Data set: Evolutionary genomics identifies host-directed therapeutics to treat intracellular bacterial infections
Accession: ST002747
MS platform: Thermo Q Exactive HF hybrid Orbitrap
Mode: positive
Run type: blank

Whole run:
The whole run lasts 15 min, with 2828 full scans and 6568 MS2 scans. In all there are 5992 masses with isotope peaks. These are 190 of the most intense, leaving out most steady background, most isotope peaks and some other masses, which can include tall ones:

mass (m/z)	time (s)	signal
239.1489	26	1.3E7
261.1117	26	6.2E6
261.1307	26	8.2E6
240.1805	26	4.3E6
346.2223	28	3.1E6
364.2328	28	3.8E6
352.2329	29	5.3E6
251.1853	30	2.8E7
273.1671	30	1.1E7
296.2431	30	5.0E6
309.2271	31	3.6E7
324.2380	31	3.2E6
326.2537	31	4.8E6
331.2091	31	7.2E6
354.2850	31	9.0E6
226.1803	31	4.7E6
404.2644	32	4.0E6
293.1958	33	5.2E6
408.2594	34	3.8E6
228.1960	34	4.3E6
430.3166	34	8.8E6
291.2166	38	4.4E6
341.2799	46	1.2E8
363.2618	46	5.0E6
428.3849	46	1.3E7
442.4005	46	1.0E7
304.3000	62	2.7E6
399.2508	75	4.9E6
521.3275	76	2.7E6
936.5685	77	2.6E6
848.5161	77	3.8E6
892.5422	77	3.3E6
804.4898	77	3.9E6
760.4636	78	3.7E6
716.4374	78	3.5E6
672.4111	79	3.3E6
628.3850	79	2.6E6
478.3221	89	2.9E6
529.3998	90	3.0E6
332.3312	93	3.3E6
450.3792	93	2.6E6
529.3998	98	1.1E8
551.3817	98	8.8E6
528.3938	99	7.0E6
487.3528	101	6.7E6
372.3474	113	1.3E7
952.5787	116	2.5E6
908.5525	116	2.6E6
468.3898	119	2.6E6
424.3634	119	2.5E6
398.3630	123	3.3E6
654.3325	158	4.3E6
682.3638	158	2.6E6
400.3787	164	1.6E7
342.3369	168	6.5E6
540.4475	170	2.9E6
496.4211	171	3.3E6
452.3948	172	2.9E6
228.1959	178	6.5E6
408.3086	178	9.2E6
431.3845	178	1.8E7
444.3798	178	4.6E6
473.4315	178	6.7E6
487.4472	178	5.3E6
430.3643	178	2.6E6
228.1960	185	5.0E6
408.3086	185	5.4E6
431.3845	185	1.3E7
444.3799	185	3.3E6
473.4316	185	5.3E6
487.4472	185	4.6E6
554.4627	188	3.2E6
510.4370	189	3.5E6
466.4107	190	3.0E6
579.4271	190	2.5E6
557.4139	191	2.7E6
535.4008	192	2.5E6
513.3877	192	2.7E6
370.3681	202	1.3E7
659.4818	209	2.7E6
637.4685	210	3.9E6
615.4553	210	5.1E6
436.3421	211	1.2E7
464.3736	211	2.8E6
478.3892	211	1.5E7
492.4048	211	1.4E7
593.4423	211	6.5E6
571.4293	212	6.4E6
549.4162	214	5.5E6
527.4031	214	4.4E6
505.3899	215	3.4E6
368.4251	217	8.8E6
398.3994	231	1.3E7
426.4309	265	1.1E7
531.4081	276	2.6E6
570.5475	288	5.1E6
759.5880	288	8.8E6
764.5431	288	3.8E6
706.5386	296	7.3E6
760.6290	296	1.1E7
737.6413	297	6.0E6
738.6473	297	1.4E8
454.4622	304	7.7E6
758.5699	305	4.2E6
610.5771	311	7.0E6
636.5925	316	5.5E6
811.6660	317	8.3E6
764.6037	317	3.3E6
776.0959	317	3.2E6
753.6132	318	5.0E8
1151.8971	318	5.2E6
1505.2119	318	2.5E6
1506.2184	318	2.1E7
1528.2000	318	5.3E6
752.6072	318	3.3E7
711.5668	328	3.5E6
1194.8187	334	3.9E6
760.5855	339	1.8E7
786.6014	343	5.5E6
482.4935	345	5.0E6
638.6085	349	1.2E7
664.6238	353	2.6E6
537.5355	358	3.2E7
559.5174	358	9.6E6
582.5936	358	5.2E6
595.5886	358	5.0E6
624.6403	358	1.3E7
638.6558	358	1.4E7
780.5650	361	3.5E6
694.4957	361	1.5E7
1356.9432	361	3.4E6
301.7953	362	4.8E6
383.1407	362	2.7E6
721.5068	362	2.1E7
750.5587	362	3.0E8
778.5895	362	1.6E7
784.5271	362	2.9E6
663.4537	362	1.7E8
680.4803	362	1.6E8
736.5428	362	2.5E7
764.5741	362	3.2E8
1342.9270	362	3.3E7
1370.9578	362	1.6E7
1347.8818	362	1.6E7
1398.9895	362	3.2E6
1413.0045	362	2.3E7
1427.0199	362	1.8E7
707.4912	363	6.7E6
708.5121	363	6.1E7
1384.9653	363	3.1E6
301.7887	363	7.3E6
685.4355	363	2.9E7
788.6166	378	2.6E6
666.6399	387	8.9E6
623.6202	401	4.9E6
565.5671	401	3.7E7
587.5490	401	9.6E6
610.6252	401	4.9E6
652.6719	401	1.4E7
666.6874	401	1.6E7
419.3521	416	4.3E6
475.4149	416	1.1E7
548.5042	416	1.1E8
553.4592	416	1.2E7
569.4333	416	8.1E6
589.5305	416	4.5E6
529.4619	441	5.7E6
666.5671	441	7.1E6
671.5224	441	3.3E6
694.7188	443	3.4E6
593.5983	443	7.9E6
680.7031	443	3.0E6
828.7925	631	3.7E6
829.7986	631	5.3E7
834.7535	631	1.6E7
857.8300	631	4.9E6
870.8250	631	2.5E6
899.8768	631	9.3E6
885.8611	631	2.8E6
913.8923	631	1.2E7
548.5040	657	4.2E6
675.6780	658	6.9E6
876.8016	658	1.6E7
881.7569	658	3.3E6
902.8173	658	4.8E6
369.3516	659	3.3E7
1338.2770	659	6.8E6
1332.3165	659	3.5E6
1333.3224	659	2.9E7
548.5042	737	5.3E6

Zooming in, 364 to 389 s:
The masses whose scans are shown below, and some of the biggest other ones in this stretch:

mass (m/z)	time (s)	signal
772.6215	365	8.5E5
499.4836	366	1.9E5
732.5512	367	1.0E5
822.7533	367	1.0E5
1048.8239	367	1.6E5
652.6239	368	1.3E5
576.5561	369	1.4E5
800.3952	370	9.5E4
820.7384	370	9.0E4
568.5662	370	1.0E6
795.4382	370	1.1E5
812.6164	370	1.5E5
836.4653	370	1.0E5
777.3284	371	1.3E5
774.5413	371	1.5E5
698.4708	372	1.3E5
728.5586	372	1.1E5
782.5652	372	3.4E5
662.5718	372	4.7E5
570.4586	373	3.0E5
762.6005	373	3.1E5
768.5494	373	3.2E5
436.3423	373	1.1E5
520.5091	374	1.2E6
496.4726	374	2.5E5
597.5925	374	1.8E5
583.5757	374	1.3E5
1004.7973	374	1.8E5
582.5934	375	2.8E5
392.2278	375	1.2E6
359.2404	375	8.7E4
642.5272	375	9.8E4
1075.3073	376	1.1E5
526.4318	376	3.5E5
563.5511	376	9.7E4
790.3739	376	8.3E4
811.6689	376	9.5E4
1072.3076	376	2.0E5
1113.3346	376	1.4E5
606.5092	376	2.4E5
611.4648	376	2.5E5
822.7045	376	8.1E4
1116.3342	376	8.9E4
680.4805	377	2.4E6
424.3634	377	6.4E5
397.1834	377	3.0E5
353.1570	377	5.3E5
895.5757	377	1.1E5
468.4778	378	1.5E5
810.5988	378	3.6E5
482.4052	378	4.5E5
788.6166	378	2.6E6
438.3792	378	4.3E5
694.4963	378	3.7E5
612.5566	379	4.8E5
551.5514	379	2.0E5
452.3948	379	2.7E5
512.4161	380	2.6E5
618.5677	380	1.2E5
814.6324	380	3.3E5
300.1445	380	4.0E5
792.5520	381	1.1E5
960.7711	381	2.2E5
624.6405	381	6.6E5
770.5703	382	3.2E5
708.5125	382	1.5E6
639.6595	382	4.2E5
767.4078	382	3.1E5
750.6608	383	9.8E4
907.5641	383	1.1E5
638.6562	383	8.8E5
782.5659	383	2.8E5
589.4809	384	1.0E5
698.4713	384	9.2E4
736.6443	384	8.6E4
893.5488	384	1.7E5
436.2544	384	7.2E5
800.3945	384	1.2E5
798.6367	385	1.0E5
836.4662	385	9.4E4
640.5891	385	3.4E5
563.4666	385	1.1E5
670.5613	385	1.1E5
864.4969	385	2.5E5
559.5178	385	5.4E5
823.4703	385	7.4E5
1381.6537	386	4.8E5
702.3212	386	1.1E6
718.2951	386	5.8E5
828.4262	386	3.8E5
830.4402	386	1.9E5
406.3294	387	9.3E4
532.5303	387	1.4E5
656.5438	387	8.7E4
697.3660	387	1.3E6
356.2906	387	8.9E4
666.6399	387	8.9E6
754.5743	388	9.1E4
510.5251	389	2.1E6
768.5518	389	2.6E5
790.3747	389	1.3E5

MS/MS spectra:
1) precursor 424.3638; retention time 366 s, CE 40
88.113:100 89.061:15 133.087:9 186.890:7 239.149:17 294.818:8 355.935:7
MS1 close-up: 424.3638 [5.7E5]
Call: Best ion formula, uncertain: C22H50NO6+. Confidence 0.86. Likely class: Organooxygen compounds.

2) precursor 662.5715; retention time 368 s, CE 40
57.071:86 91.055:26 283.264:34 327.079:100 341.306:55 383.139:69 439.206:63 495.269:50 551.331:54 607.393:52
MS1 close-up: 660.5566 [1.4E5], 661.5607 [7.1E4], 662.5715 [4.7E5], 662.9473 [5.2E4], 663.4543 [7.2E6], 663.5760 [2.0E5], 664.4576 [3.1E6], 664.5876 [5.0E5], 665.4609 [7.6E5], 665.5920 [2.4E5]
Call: Composition C41H76NO5+; not identified further.

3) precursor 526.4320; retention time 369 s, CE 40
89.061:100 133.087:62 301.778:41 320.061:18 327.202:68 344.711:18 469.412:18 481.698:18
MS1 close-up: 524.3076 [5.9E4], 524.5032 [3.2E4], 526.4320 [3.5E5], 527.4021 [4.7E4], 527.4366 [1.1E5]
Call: C27H60NO8+; most likely C27H56O8 as [M+NH4]+. No structure assigned.

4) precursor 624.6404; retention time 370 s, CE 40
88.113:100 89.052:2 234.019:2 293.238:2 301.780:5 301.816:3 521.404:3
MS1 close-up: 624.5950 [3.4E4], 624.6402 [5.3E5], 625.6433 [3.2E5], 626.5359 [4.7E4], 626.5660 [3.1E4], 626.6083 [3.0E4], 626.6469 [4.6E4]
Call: Low-mass fragments fit 88.113 C5H14N+. Tentative formulas, best first: C39H82N3O2+ 0.16. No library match.

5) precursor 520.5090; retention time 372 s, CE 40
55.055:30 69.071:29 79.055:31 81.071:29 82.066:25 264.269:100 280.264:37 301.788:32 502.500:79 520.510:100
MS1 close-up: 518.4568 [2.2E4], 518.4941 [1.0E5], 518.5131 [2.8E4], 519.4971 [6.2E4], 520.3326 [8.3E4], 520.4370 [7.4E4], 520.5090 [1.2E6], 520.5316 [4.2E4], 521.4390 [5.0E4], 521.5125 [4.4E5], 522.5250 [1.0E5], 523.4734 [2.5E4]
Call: Composition C34H66NO2+; not identified further. Confidence 0.99.
Peaks: 520.510 = precursor; 82.066 = C5H8N+; 81.071 = C6H9+; 79.055 = C6H7+; 69.071 = C5H9+; 55.055 = C4H7+

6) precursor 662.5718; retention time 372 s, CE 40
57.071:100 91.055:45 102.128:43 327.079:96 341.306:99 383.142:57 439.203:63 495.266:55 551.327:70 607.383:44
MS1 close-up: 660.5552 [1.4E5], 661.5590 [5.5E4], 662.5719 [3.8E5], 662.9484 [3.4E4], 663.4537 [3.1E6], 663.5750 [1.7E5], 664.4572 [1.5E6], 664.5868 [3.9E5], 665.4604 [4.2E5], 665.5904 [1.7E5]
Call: Composition C41H76NO5+; not identified further.

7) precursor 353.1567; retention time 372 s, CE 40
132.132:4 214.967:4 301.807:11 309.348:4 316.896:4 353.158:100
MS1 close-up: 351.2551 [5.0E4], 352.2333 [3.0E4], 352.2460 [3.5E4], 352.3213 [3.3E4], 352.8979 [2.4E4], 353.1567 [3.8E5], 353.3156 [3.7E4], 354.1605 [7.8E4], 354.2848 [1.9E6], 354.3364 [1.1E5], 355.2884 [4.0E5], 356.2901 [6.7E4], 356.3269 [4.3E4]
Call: Best ion formula, uncertain: C16H26NaO7+. Another ion of the same compound would help confirm this.

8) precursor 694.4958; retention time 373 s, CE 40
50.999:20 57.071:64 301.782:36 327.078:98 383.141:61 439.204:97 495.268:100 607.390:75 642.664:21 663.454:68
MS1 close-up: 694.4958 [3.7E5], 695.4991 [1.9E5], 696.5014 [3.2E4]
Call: Best ion formula, uncertain: C43H69NO4P+. A better scan would help confirm this.

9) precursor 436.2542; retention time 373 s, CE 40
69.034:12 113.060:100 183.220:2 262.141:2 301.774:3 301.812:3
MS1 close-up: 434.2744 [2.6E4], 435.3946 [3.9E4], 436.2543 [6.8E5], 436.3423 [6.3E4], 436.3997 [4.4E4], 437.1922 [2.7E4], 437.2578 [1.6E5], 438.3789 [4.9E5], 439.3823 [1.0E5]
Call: [M+NH4]+ of C20H34O9; best candidate, uncertain: C=C(C)C(=O)OCCOCCOCCOCCOCCOCCOC(=O)C(=C)C. Confidence 0.68.
Peaks: 113.060 = C6H9O2+; 69.034 = C4H5O+
Possible structures for C20H34O9 [M+NH4]+ (probability): C=C(C)C(=O)OCCOCCOCCOCCOCCOCCOC(=O)C(=C)C: 68%; none of these: 32%

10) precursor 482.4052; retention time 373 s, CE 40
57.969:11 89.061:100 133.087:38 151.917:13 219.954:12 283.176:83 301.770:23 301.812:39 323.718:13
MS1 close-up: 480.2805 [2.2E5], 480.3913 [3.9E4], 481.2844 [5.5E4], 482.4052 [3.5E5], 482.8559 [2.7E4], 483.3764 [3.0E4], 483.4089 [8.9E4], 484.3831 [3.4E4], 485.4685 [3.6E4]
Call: C25H56NO7+; most likely C25H52O7 as [M+NH4]+. No structure assigned.

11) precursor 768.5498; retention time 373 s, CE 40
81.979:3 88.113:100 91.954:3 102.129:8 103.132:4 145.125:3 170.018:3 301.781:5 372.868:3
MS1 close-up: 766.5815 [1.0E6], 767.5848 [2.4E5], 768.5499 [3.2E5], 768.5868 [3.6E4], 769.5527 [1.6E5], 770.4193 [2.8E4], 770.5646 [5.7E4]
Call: Low-mass fragments fit 102.129 C6H16N+, 88.113 C5H14N+. Formula: undetermined. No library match.

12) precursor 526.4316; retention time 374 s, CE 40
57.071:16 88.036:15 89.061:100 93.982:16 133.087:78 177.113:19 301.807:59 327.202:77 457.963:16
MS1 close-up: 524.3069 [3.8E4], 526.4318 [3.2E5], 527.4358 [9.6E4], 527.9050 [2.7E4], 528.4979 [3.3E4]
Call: C27H60NO8+; most likely C27H56O8 as [M+NH4]+. No structure assigned. A better scan would help confirm this. Confidence 0.83.
Peaks: 57.071 = C4H9+
Possible structures for C27H56O8 [M+NH4]+ (probability): CCCCCCCCCCCCCOCCOCCOCCOCCOCCOCCOCCO: 21%; CCCCCCCCCCCC(C)OCCOCCOCCOCCOCCOCCOCCO (in silico): 5%; none of these: 74%

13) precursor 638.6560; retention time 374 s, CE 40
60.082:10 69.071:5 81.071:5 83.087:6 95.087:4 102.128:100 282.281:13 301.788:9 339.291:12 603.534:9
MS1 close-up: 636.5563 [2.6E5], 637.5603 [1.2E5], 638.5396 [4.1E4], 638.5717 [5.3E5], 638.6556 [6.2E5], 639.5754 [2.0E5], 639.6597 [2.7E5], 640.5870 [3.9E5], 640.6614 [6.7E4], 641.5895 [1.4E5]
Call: Low-mass fragments fit 102.128 C6H16N+, 69.071 C5H9+. Tentative formulas, best first: C40H84N3O2+ 0.37. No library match.

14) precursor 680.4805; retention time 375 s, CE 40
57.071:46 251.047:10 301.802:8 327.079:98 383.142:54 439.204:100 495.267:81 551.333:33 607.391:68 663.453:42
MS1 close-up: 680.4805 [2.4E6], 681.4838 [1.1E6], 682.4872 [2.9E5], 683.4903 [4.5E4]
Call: Best ion formula, uncertain: C42H67NO4P+.

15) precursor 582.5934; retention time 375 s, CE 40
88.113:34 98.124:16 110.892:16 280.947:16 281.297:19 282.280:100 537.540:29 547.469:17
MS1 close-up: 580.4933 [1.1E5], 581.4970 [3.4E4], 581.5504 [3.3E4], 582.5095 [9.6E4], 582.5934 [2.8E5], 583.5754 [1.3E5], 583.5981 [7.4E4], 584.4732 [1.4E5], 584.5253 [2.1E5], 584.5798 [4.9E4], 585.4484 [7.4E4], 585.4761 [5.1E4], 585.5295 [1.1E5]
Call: Neutral losses: C2H7N to 537.540. Low-mass fragments fit 88.113 C5H14N+. Formula: undetermined. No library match.

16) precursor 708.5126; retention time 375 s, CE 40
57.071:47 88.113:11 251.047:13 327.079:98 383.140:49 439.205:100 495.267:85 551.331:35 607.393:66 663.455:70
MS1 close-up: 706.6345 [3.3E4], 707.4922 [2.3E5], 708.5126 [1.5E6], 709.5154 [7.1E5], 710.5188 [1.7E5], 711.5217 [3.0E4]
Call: Low-mass fragments fit 88.113 C5H14N+. Formula: undetermined. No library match.

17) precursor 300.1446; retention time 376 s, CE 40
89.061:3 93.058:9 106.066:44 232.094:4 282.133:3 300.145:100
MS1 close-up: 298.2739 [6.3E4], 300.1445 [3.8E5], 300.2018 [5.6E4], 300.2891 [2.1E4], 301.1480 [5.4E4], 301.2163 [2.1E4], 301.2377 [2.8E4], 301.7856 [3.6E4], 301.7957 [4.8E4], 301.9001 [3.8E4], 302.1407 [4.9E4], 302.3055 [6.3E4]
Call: Tentative formulas, best first: C14H22NO6+ 0.87. The first would be C14H21NO6 as [M+H]+. Assuming C14H22NO6+: fragments: 106.066 C7H8N+, 89.061 C4H9O2+. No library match.

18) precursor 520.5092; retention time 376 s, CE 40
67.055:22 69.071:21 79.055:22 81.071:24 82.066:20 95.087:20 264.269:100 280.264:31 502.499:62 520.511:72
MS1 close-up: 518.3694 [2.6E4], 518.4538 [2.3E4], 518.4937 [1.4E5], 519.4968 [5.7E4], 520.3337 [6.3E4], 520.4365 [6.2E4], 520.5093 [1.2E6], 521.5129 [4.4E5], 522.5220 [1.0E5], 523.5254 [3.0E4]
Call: Composition C34H66NO2+; not identified further.

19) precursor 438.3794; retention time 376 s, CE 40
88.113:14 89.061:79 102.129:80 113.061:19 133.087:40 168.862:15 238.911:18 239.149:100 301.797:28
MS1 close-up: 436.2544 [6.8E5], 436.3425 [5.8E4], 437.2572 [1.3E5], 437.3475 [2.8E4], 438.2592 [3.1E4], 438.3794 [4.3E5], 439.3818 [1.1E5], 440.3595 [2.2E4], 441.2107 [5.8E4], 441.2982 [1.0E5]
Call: Best ion formula, uncertain: C23H52NO6+. Confidence 0.75. Likely class: Organooxygen compounds.
Peaks: 113.061 = C6H9O2+

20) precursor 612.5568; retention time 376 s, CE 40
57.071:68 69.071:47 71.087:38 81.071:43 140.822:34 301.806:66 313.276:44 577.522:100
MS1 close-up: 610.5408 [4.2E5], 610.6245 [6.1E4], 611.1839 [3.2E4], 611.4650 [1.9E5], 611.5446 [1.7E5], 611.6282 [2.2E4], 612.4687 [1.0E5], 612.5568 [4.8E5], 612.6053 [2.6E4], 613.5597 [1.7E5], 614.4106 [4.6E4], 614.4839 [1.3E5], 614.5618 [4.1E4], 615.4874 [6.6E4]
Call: Best ion formula, uncertain: C37H74NO5+.
Peaks: 577.522 = C37H69O4+ (H2O + NH3 lost); 313.276 = C19H37O3+; 81.071 = C6H9+; 71.087 = C5H11+; 69.071 = C5H9+; 57.071 = C4H9+

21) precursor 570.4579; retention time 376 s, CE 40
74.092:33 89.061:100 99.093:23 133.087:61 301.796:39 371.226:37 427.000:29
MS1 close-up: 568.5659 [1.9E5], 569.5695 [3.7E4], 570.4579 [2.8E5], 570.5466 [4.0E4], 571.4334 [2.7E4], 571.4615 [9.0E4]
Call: C29H64NO9+; most likely C29H60O9 as [M+NH4]+. No structure assigned. A better scan would help confirm this. Confidence 0.90.
Peaks: 133.087 = C6H13O3+; 89.061 = C4H9O2+
Possible structures for C29H60O9 [M+NH4]+ (probability): CCCCCCCCCCCC(C)OCCOCCOCCOCCOCCOCCOCCOCCO: 23%; CCCCCCCCCCCCCOCCOCCOCCOCCOCCOCCOCCOCCO: 13%; CCCCCCCCCCC(CC)OCCOCCOCCOCCOCCOCCOCCOCCO (in silico): 3%; CCCCCCC(CCCCCC)OCCOCCOCCOCCOCCOCCOCCOCCO (in silico): 3%; none of these: 58%

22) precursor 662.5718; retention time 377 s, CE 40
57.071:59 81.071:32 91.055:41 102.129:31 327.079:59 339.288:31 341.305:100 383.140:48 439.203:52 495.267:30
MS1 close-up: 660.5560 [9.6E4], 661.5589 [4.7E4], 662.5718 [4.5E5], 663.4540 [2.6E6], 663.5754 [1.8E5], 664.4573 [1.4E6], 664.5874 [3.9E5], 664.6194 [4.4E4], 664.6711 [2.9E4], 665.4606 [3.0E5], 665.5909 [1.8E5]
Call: Composition C41H76NO5+; not identified further.

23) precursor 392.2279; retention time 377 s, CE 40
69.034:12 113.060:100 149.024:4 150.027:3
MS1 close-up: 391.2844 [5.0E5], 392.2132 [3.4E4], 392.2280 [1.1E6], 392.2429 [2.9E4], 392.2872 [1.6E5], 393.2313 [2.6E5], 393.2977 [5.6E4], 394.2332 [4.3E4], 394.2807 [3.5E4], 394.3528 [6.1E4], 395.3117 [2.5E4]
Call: [M+NH4]+ of C18H30O8; best candidate, uncertain: C=C(C)C(=O)OCCOCCOCCOCCOCCOC(=O)C(=C)C. Confidence 0.68.
Peaks: 113.060 = C6H9O2+; 69.034 = C4H5O+
Possible structures for C18H30O8 [M+NH4]+ (probability): C=C(C)C(=O)OCCOCCOCCOCCOCCOC(=O)C(=C)C: 68%; none of these: 32%

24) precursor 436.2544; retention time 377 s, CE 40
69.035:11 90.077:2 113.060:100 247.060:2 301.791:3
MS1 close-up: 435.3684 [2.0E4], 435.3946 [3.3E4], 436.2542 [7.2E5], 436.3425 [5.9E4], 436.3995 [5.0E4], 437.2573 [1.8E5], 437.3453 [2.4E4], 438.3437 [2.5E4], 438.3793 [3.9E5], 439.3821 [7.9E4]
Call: [M+NH4]+ of C20H34O9; a weak lead is C=C(C)C(=O)OCCOCCOCCOCCOCCOCCOC(=O)C(=C)C or something close to it. Confidence 0.51.
Peaks: 113.060 = C6H9O2+; 69.035 = C4H5O+
Possible structures for C20H34O9 [M+NH4]+ (probability): C=C(C)C(=O)OCCOCCOCCOCCOCCOCCOC(=O)C(=C)C: 30%; none of these: 70%

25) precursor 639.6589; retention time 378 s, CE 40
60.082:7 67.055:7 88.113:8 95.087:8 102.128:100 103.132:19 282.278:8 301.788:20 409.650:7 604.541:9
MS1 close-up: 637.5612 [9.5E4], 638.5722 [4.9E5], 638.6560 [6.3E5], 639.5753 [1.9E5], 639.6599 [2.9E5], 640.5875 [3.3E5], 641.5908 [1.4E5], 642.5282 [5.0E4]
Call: Low-mass fragments fit 102.128 C6H16N+, 95.087 C7H11+, 88.113 C5H14N+, 67.055 C5H7+. Formula: undetermined. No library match.

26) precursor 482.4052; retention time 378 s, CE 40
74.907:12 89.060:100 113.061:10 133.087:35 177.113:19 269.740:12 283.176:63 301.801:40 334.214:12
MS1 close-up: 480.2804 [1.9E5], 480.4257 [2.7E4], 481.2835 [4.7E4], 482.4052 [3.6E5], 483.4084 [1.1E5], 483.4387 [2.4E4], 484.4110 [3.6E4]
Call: C25H56NO7+; most likely C25H52O7 as [M+NH4]+. No structure assigned. Confidence 0.89.
Peaks: 113.061 = C6H9O2+
Possible structures for C25H52O7 [M+NH4]+ (probability): CCCCCCCCCCCCCOCCOCCOCCOCCOCCOCCO: 28%; CCCCCCCCCCCC(C)OCCOCCOCCOCCOCCOCCO (in silico): 6%; none of these: 66%

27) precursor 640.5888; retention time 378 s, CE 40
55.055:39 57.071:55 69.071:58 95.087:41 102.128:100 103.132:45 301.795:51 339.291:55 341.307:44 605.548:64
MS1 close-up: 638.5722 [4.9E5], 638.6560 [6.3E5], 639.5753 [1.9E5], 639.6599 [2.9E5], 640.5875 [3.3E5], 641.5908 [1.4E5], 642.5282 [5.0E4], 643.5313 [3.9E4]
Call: Composition C39H78NO5+; not identified further. A better scan would help confirm this. Confidence 0.97.
Peaks: 341.307 = C21H41O3+; 339.291 = C21H39O3+; 95.087 = C7H11+; 69.071 = C5H9+; 57.071 = C4H9+; 55.055 = C4H7+

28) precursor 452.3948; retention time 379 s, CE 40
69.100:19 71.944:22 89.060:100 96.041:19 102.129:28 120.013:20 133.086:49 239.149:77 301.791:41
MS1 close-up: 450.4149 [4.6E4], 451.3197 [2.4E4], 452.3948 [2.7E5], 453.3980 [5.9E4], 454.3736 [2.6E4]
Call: Composition C24H54NO6+; not identified further. A better scan would help confirm this.

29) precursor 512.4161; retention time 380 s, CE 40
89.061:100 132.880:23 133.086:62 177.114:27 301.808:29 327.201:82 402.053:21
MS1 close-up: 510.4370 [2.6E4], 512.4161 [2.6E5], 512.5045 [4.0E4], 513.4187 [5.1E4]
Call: C26H58NO8+; most likely C26H54O8 as [M+NH4]+. No structure assigned. A better scan would help confirm this. Confidence 0.76.
Peaks: 177.114 = C8H17O4+; 133.086 = C6H13O3+; 89.061 = C4H9O2+
Possible structures for C26H54O8 [M+NH4]+ (probability): Dodecylheptaglycol, CCCCCCCCCCCCOCCOCCOCCOCCOCCOCCOCCO: 33%; CCCCCCOCCOCCOCCOCCOCCOCCOCCOCCCCCC: 8%; CCCCCCCOCCOCCOCCOCCOCCOCCOCCOCCCCC: 6%; none of these: 53%

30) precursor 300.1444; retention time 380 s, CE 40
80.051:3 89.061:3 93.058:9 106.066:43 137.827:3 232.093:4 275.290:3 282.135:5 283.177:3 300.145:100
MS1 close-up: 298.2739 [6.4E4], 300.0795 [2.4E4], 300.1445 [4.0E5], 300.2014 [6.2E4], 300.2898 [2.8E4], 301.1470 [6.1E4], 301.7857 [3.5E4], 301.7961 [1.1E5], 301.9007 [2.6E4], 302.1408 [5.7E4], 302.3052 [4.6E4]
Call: Neutral losses: H2O to 282.135. Tentative formulas, best first: C14H22NO6+ 0.94. The first would be C14H21NO6 as [M+H]+. Assuming C14H22NO6+: peaks explained: 282.135 C14H20NO5+, 106.066 C7H8N+, 89.061 C4H9O2+, 80.051 C5H6N+. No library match.

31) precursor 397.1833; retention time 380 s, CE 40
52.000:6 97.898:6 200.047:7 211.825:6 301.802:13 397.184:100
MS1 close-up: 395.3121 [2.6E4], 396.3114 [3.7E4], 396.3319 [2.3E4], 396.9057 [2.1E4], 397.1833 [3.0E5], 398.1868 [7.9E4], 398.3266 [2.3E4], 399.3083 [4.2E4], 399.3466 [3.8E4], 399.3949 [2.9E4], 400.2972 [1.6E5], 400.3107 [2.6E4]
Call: Composition C18H30NaO8+; not identified further. Another ion of the same compound would help confirm this.

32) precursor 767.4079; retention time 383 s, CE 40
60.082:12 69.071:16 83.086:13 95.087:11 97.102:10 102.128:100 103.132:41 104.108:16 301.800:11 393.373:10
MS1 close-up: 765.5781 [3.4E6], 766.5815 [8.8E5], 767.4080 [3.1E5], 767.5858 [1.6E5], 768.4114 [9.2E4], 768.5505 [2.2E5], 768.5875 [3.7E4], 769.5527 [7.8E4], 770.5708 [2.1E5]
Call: Low-mass fragments fit 104.108 C5H14NO+, 102.128 C6H16N+, 97.102 C7H13+, 83.086 C6H11+. Formula: undetermined. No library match.

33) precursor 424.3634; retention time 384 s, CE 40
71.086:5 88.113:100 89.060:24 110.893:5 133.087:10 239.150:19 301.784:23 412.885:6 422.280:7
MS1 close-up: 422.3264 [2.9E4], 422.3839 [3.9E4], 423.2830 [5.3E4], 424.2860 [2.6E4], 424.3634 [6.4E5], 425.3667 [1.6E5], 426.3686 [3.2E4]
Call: Best ion formula, uncertain: C22H50NO6+. Confidence 0.87.
Peaks: 239.150 = C10H23O6+; 71.086 = C5H11+

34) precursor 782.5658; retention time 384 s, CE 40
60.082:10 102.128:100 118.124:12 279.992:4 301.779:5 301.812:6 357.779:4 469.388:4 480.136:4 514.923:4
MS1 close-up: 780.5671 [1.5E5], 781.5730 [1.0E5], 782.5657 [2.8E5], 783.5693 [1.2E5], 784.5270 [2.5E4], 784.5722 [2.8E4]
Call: C42H82NNaO8P+; most likely C42H82NO8P as [M+Na]+. No structure assigned. Confidence 0.86. Likely class: Glycerophospholipids. Another ion of the same compound would help confirm this.
Peaks: 469.388 = C26H54NaO5+; 118.124 = C6H16NO+; 102.128 = C6H16N+; 60.082 = C3H10N+

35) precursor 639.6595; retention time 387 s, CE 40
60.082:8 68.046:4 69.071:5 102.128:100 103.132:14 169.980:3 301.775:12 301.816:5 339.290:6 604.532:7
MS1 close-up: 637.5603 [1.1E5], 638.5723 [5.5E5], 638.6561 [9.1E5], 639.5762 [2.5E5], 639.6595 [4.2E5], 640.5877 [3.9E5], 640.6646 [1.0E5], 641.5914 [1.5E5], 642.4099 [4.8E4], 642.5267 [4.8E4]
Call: Low-mass fragments fit 102.128 C6H16N+, 60.082 C3H10N+. Formula: undetermined. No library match.

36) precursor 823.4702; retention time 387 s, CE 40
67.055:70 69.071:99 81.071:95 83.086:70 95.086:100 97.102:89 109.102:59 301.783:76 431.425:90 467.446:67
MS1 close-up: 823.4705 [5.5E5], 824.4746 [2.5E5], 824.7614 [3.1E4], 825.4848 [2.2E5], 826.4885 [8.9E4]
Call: Low-mass fragments fit 109.102 C8H13+, 97.102 C7H13+, 95.086 C7H11+, 83.086 C6H11+, 81.071 C6H9+, 69.071 C5H9+, 67.055 C5H7+. Formula: undetermined. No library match.

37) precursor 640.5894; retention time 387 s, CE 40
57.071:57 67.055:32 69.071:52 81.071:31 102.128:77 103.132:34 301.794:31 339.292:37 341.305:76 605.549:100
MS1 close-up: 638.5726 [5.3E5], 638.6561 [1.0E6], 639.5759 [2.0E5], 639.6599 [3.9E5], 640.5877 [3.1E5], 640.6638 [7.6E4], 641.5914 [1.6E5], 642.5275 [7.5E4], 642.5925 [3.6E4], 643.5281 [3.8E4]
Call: Composition C39H78NO5+; not identified further. Confidence 0.99.
Peaks: 339.292 = C21H39O3+; 81.071 = C6H9+; 69.071 = C5H9+; 67.055 = C5H7+; 57.071 = C4H9+

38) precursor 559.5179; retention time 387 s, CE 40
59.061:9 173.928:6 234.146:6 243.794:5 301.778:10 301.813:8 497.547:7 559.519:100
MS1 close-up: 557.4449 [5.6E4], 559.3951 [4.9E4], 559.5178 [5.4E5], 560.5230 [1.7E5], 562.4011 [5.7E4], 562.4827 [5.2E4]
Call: Reads as inorganic or metal-containing ion. Confidence 0.65.

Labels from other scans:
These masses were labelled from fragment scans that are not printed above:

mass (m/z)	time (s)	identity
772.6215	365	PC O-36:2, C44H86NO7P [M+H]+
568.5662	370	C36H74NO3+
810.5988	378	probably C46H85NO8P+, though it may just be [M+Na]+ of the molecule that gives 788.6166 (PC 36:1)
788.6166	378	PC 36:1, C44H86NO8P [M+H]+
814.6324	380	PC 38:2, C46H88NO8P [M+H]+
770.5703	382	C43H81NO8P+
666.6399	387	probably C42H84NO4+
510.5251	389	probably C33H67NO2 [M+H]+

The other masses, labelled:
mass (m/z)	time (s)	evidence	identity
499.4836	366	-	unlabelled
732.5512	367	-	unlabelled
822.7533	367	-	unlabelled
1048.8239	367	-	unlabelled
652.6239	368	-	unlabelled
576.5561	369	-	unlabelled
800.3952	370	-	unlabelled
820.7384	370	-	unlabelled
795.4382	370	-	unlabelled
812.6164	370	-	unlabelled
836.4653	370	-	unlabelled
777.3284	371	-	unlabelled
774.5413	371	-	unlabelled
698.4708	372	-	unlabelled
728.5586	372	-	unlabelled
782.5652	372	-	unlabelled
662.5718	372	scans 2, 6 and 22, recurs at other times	probably C41H76NO5+ (perhaps background, or a peak's tail)
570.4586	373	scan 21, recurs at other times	probably C29H60O9 [M+NH4]+ (perhaps background, or a peak's tail)
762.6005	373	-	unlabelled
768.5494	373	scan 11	unlabelled
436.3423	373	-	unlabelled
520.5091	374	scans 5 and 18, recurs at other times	C34H66NO2+ (perhaps background, or a peak's tail)
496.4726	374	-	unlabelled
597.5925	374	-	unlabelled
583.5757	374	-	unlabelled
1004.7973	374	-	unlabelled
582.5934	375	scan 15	unlabelled
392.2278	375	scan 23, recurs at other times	tentatively C=C(C)C(=O)OCCOCCOCCOCCOCCOC(=O)C(=C)C, C18H30O8 [M+NH4]+, usually a lab contaminant (perhaps background, or a peak's tail)
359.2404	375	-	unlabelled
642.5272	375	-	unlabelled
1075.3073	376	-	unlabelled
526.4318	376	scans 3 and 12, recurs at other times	probably C27H56O8 [M+NH4]+ (perhaps background, or a peak's tail)
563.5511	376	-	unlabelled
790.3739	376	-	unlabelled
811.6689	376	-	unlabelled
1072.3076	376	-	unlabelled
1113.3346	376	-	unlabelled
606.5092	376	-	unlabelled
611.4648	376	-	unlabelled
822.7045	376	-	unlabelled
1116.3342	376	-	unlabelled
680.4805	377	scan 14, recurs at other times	tentatively C42H67NO4P+ (perhaps background, or a peak's tail)
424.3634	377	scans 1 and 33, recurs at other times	tentatively C22H50NO6+ (perhaps background, or a peak's tail)
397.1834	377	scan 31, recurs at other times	probably C18H30NaO8+ (perhaps background, or a peak's tail)
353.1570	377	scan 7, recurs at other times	tentatively C16H26NaO7+ (perhaps background, or a peak's tail)
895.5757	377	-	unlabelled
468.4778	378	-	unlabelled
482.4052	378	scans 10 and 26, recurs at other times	probably C25H52O7 [M+NH4]+ (perhaps background, or a peak's tail)
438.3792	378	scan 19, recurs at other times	tentatively C23H52NO6+ (perhaps background, or a peak's tail)
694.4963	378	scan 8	tentatively C43H69NO4P+
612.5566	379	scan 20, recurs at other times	tentatively C37H74NO5+ (perhaps background, or a peak's tail)
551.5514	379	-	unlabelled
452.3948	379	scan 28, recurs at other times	probably C24H54NO6+ (perhaps background, or a peak's tail)
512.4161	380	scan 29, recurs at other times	probably C26H54O8 [M+NH4]+ (perhaps background, or a peak's tail)
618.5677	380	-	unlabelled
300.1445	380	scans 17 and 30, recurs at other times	unlabelled (perhaps background, or a peak's tail)
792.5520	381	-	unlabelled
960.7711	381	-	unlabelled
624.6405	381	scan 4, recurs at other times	unlabelled (perhaps background, or a peak's tail)
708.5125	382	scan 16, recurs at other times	unlabelled (perhaps background, or a peak's tail)
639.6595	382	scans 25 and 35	unlabelled
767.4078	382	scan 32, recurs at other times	unlabelled (perhaps background, or a peak's tail)
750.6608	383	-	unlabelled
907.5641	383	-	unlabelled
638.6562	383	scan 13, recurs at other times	unlabelled (perhaps background, or a peak's tail)
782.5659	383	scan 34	probably C42H82NO8P [M+Na]+
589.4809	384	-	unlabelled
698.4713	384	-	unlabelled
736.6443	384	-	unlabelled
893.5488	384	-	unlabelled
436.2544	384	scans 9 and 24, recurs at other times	tentatively C=C(C)C(=O)OCCOCCOCCOCCOCCOCCOC(=O)C(=C)C, C20H34O9 [M+NH4]+, usually a lab contaminant (perhaps background, or a peak's tail)
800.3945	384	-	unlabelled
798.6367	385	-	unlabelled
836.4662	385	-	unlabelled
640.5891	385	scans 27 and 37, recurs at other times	probably C39H78NO5+ (perhaps background, or a peak's tail)
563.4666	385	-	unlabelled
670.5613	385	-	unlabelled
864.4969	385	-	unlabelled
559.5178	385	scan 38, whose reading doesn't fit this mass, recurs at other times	unlabelled (perhaps background, or a peak's tail)
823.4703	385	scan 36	unlabelled
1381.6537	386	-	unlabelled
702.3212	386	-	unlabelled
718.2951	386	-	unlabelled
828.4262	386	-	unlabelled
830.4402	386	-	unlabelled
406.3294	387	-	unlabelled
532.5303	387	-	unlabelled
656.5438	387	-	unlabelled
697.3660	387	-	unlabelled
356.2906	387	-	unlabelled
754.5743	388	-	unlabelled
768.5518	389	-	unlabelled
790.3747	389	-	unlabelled